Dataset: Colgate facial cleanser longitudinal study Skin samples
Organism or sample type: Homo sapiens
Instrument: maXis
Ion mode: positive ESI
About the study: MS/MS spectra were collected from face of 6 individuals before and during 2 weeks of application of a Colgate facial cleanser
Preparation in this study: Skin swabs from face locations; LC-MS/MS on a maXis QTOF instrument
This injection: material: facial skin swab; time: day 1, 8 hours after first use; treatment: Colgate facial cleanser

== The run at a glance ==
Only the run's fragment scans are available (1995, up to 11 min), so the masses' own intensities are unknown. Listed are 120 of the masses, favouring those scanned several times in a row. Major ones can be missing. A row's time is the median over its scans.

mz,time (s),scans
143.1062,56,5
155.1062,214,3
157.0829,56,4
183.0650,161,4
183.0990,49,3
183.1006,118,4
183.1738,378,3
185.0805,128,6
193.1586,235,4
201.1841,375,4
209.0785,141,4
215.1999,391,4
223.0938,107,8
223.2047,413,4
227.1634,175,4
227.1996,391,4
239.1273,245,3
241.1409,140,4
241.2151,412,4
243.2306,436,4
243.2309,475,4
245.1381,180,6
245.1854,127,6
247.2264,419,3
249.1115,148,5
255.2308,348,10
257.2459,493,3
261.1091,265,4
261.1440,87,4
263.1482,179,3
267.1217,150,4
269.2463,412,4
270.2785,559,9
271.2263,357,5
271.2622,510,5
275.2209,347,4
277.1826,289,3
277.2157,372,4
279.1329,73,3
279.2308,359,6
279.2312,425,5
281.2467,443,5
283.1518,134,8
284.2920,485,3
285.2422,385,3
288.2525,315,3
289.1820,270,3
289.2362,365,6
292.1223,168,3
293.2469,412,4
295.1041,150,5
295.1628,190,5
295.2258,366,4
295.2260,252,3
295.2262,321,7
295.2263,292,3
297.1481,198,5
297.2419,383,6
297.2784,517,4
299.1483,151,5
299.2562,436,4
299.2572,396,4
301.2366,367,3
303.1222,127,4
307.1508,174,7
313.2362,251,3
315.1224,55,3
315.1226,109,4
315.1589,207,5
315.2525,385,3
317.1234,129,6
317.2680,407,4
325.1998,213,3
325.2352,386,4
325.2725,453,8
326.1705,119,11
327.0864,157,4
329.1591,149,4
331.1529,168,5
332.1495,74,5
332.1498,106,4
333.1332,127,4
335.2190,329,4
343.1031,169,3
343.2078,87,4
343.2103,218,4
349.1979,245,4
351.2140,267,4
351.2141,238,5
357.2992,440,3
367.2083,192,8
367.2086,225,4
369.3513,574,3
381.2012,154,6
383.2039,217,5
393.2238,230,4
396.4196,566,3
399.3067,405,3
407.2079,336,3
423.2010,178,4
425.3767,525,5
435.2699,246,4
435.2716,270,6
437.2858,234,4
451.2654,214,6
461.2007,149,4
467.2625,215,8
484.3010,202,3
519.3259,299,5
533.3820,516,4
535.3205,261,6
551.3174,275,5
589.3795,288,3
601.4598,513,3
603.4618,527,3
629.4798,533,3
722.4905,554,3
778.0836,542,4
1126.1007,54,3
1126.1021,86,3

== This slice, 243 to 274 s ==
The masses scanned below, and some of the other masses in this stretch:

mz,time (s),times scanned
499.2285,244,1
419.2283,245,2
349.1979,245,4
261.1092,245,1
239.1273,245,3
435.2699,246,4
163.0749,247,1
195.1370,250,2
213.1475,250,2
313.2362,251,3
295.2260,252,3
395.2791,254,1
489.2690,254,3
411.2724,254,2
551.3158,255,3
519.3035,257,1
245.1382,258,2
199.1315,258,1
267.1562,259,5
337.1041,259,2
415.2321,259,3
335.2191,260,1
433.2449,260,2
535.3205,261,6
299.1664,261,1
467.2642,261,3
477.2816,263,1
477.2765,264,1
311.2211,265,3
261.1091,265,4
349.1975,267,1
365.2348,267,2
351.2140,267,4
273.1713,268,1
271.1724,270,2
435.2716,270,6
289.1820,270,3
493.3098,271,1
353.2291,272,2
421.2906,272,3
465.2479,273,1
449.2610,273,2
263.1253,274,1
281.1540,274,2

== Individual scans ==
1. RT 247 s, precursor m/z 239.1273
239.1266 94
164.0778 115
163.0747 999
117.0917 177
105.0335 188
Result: Likely formula C13H18O4 ([M+H]+, ion C13H19O4+). Confidence 0.99. Class: Benzene and substituted derivatives.
Assigned peaks: 105.0335 = C7H5O+; 117.0917 = C6H13O2+; 163.0747 = C10H11O2+ (loss of C3H8O2); 239.1266 = C13H19O4+ (precursor)

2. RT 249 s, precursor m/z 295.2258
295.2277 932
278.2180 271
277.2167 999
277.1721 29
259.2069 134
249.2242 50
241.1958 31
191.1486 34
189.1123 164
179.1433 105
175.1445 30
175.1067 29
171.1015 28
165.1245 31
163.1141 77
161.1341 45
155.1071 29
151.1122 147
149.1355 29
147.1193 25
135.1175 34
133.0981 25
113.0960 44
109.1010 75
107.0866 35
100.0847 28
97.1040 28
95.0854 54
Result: Ion formula C18H31O3+; adduct and structure open. Confidence 1.00. Class: Fatty Acyls.
Assigned peaks: 95.0854 = C7H11+; 109.1010 = C8H13+; 113.0960 = C7H13O+; 151.1122 = C10H15O+; 179.1433 = C12H19O+; 259.2069 = C18H27O+ (loss of 2 H2O); 277.2167 = C18H29O2+ (loss of H2O); 295.2277 = C18H31O3+ (precursor)

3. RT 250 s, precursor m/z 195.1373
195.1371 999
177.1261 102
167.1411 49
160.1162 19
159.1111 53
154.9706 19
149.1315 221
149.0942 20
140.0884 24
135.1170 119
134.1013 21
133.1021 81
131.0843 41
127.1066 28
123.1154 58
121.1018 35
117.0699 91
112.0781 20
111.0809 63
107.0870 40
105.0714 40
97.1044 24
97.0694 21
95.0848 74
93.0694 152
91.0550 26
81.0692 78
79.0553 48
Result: Ion formula C12H19O2+; adduct and structure open. Confidence 1.00.
Assigned peaks: 79.0553 = C6H7+; 81.0692 = C6H9+; 91.0550 = C7H7+; 93.0694 = C7H9+; 95.0848 = C7H11+; 111.0809 = C7H11O+ (loss of C5H8O); 117.0699 = C9H9+; 121.1018 = C9H13+ (loss of C3H6O2); 123.1154 = C9H15+ (loss of C3H4O2); 131.0843 = C10H11+; 133.1021 = C10H13+ (loss of C2H6O2); 135.1170 = C10H15+ (loss of C2H4O2); 149.1315 = C11H17+ (loss of CH2O2); 177.1261 = C12H17O+ (loss of H2O); 195.1371 = C12H19O2+ (precursor)

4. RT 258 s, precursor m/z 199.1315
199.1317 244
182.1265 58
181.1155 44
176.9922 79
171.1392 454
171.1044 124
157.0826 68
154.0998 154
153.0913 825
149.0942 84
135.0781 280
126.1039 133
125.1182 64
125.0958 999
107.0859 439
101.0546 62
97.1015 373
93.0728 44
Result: Ion formula C11H19O3+; adduct and structure open. Confidence 1.00.
Assigned peaks: 97.1015 = C7H13+; 107.0859 = C8H11+ (loss of C3H8O3); 125.0958 = C8H13O+ (loss of C3H6O2); 153.0913 = C9H13O2+ (loss of C2H6O); 199.1317 = C11H19O3+ (precursor)

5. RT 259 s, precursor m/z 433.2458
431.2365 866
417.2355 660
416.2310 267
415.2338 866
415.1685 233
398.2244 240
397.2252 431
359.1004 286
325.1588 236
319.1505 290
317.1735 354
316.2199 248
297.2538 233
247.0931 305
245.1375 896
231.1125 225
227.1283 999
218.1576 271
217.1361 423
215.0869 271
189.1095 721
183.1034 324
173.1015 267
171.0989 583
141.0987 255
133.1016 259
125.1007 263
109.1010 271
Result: Ion formula C21H37O9+; adduct and structure open. A better scan would help confirm this.

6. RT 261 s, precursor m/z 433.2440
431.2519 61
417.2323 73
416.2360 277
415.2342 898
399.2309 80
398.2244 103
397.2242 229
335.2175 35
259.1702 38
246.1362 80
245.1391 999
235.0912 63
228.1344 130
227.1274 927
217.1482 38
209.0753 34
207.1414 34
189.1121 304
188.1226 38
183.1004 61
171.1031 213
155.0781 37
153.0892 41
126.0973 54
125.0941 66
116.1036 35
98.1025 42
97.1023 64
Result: Tentative composition C21H37O9+.
Assigned peaks: 97.1023 = C7H13+; 183.1004 = C10H15O3+; 189.1121 = C9H17O4+; 227.1274 = C12H19O4+; 245.1391 = C12H21O5+; 397.2242 = C21H33O7+ (loss of 2 H2O); 415.2342 = C21H35O8+ (loss of H2O)

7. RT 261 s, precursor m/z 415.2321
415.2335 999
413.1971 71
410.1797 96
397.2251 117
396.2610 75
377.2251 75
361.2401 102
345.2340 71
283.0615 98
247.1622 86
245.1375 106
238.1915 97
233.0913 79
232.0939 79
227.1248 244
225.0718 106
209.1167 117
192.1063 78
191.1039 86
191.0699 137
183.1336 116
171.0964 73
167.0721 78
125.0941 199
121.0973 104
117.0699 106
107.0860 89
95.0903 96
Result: Ion formula C21H35O8+; adduct and structure open. This ion alone may not settle the call.

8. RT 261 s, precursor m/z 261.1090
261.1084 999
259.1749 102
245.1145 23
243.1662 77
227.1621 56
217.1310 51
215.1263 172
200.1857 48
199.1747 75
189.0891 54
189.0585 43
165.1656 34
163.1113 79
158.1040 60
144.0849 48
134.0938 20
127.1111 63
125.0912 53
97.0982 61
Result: Tentative composition C13H18NaO4+. A better scan would help confirm this.

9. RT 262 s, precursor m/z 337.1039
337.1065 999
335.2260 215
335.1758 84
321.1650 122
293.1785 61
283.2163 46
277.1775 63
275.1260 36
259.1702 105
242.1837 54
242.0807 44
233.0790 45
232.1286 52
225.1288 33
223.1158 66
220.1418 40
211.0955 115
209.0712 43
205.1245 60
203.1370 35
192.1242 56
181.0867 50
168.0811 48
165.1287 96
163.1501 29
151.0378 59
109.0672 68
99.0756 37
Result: Tentative composition C18H18NaO5+. This ion alone may not settle the call.

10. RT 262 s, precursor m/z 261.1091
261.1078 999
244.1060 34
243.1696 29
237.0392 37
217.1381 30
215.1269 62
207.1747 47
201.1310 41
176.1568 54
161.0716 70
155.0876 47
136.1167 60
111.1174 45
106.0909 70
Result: Tentative composition C13H18NaO4+. A better scan would help confirm this.

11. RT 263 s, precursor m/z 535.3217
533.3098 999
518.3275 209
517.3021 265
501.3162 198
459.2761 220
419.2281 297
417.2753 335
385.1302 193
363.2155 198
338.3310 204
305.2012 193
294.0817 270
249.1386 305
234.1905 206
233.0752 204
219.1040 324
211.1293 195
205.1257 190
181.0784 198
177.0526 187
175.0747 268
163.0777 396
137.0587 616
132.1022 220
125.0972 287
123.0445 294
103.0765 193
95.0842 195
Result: Low-mass fragments fit 123.0445 C7H7O2+, 103.0765 C5H11O2+. Formula: undetermined. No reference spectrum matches.

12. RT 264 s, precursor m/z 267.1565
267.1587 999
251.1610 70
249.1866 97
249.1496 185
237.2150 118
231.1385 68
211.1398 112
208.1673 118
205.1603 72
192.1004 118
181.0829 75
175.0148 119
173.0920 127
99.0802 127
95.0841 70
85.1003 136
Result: Tentative composition C15H23O4+. A better scan would help confirm this.

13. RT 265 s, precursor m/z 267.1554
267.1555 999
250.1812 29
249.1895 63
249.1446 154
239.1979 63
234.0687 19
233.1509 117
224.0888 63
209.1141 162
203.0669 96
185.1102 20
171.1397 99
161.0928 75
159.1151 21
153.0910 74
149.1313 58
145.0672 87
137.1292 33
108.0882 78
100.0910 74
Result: Tentative composition C13H24NaO4+. A better scan would help confirm this.

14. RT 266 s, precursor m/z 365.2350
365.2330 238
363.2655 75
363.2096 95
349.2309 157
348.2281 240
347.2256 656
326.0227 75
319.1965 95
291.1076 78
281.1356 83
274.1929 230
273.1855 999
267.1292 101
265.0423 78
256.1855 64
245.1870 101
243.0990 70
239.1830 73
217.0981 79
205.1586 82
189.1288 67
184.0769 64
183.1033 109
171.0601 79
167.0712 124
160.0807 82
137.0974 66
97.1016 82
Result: Tentative composition C21H33O5+. A better scan would help confirm this. Confidence 0.78.
Assigned peaks: 97.1016 = C7H13+; 167.0712 = C9H11O3+; 205.1586 = C14H21O+; 273.1855 = C18H25O2+ (loss of C3H8O3); 281.1356 = C15H21O5+ (loss of C6H12); 365.2330 = C21H33O5+ (precursor)

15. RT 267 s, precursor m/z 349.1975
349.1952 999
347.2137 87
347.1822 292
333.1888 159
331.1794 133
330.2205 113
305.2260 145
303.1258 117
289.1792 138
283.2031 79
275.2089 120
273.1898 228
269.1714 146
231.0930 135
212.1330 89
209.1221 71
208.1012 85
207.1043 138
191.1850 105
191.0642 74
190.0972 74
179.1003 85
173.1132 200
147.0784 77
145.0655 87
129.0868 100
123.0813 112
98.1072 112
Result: Low-mass fragments fit 123.0813 C8H11O+. Formula: undetermined. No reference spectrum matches.

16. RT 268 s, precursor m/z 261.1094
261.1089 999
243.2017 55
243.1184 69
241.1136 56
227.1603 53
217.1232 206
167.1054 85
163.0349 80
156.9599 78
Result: Ion formula C13H18NaO4+; adduct and structure open. A better scan would help confirm this.

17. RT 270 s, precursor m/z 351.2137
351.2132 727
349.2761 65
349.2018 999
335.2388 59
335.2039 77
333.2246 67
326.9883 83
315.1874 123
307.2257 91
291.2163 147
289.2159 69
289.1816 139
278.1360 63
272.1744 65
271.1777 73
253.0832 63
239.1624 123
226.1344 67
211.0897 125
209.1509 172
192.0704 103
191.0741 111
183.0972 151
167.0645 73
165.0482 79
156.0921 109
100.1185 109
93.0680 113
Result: Tentative composition C20H31O5+. A better scan would help confirm this.

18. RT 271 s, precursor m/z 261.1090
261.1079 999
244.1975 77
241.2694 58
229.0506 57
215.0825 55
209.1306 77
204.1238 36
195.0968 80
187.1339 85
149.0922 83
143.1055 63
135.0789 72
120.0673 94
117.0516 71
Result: Ion formula C13H18NaO4+; adduct and structure open. A better scan would help confirm this.

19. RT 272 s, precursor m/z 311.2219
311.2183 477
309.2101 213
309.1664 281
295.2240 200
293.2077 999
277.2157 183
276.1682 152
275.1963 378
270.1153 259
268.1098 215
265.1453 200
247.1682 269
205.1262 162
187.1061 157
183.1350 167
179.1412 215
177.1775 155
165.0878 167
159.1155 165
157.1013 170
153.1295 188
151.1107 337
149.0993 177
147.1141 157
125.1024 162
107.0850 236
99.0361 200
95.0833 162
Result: Likely formula C18H30O4 ([M+H]+, ion C18H31O4+). Some main peaks are unassigned, so the spectrum may be mixed.

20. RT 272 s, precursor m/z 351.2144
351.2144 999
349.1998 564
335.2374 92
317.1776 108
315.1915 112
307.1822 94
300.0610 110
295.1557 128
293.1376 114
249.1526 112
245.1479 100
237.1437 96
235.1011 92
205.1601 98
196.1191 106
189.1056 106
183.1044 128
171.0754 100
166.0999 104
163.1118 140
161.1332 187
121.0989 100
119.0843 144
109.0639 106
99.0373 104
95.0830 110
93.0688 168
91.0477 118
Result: Tentative composition C20H31O5+.

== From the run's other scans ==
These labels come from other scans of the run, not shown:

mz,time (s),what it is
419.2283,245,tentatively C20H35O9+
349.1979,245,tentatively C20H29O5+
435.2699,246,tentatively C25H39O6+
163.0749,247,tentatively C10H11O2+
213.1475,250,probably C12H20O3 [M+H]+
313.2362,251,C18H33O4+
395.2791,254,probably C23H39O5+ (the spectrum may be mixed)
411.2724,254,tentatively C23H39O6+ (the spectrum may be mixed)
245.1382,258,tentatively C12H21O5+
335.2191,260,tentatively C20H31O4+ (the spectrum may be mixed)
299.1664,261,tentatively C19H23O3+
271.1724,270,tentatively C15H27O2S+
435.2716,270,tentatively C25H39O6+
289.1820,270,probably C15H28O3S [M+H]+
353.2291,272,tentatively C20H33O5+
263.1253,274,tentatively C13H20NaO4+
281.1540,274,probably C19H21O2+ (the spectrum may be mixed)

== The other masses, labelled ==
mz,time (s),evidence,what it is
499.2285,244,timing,probably [2M+Na]+ of the molecule that gives 239.1273 (C13H18O4)
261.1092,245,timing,probably [M+Na]+ of the molecule that gives 239.1273 (C13H18O4)
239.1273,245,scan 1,probably C13H18O4 [M+H]+
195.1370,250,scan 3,C12H19O2+
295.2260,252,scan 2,C18H31O3+
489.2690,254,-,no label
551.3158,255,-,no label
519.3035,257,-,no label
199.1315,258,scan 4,C11H19O3+
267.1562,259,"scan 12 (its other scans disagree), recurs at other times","tentatively C15H23O4+ (perhaps background, or a peak's tail)"
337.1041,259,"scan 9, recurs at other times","tentatively C18H18NaO5+ (perhaps background, or a peak's tail)"
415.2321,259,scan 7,probably C21H35O8+
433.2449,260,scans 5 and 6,probably C21H37O9+
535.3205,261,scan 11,no label
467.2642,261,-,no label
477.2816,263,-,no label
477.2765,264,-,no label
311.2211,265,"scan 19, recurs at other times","probably C18H30O4 [M+H]+ (the spectrum may be mixed) (perhaps background, or a peak's tail)"
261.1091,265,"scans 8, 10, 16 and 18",tentatively C13H18NaO4+
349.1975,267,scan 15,no label
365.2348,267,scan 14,tentatively C21H33O5+
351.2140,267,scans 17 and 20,tentatively C20H31O5+
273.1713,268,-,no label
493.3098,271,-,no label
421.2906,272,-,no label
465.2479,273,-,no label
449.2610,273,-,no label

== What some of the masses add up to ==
- At 245 s, 3 masses probably come from one molecule, C13H18O4: 239.1273 [M+H]+, 261.1092 [M+Na]+ and 499.2285 [2M+Na]+.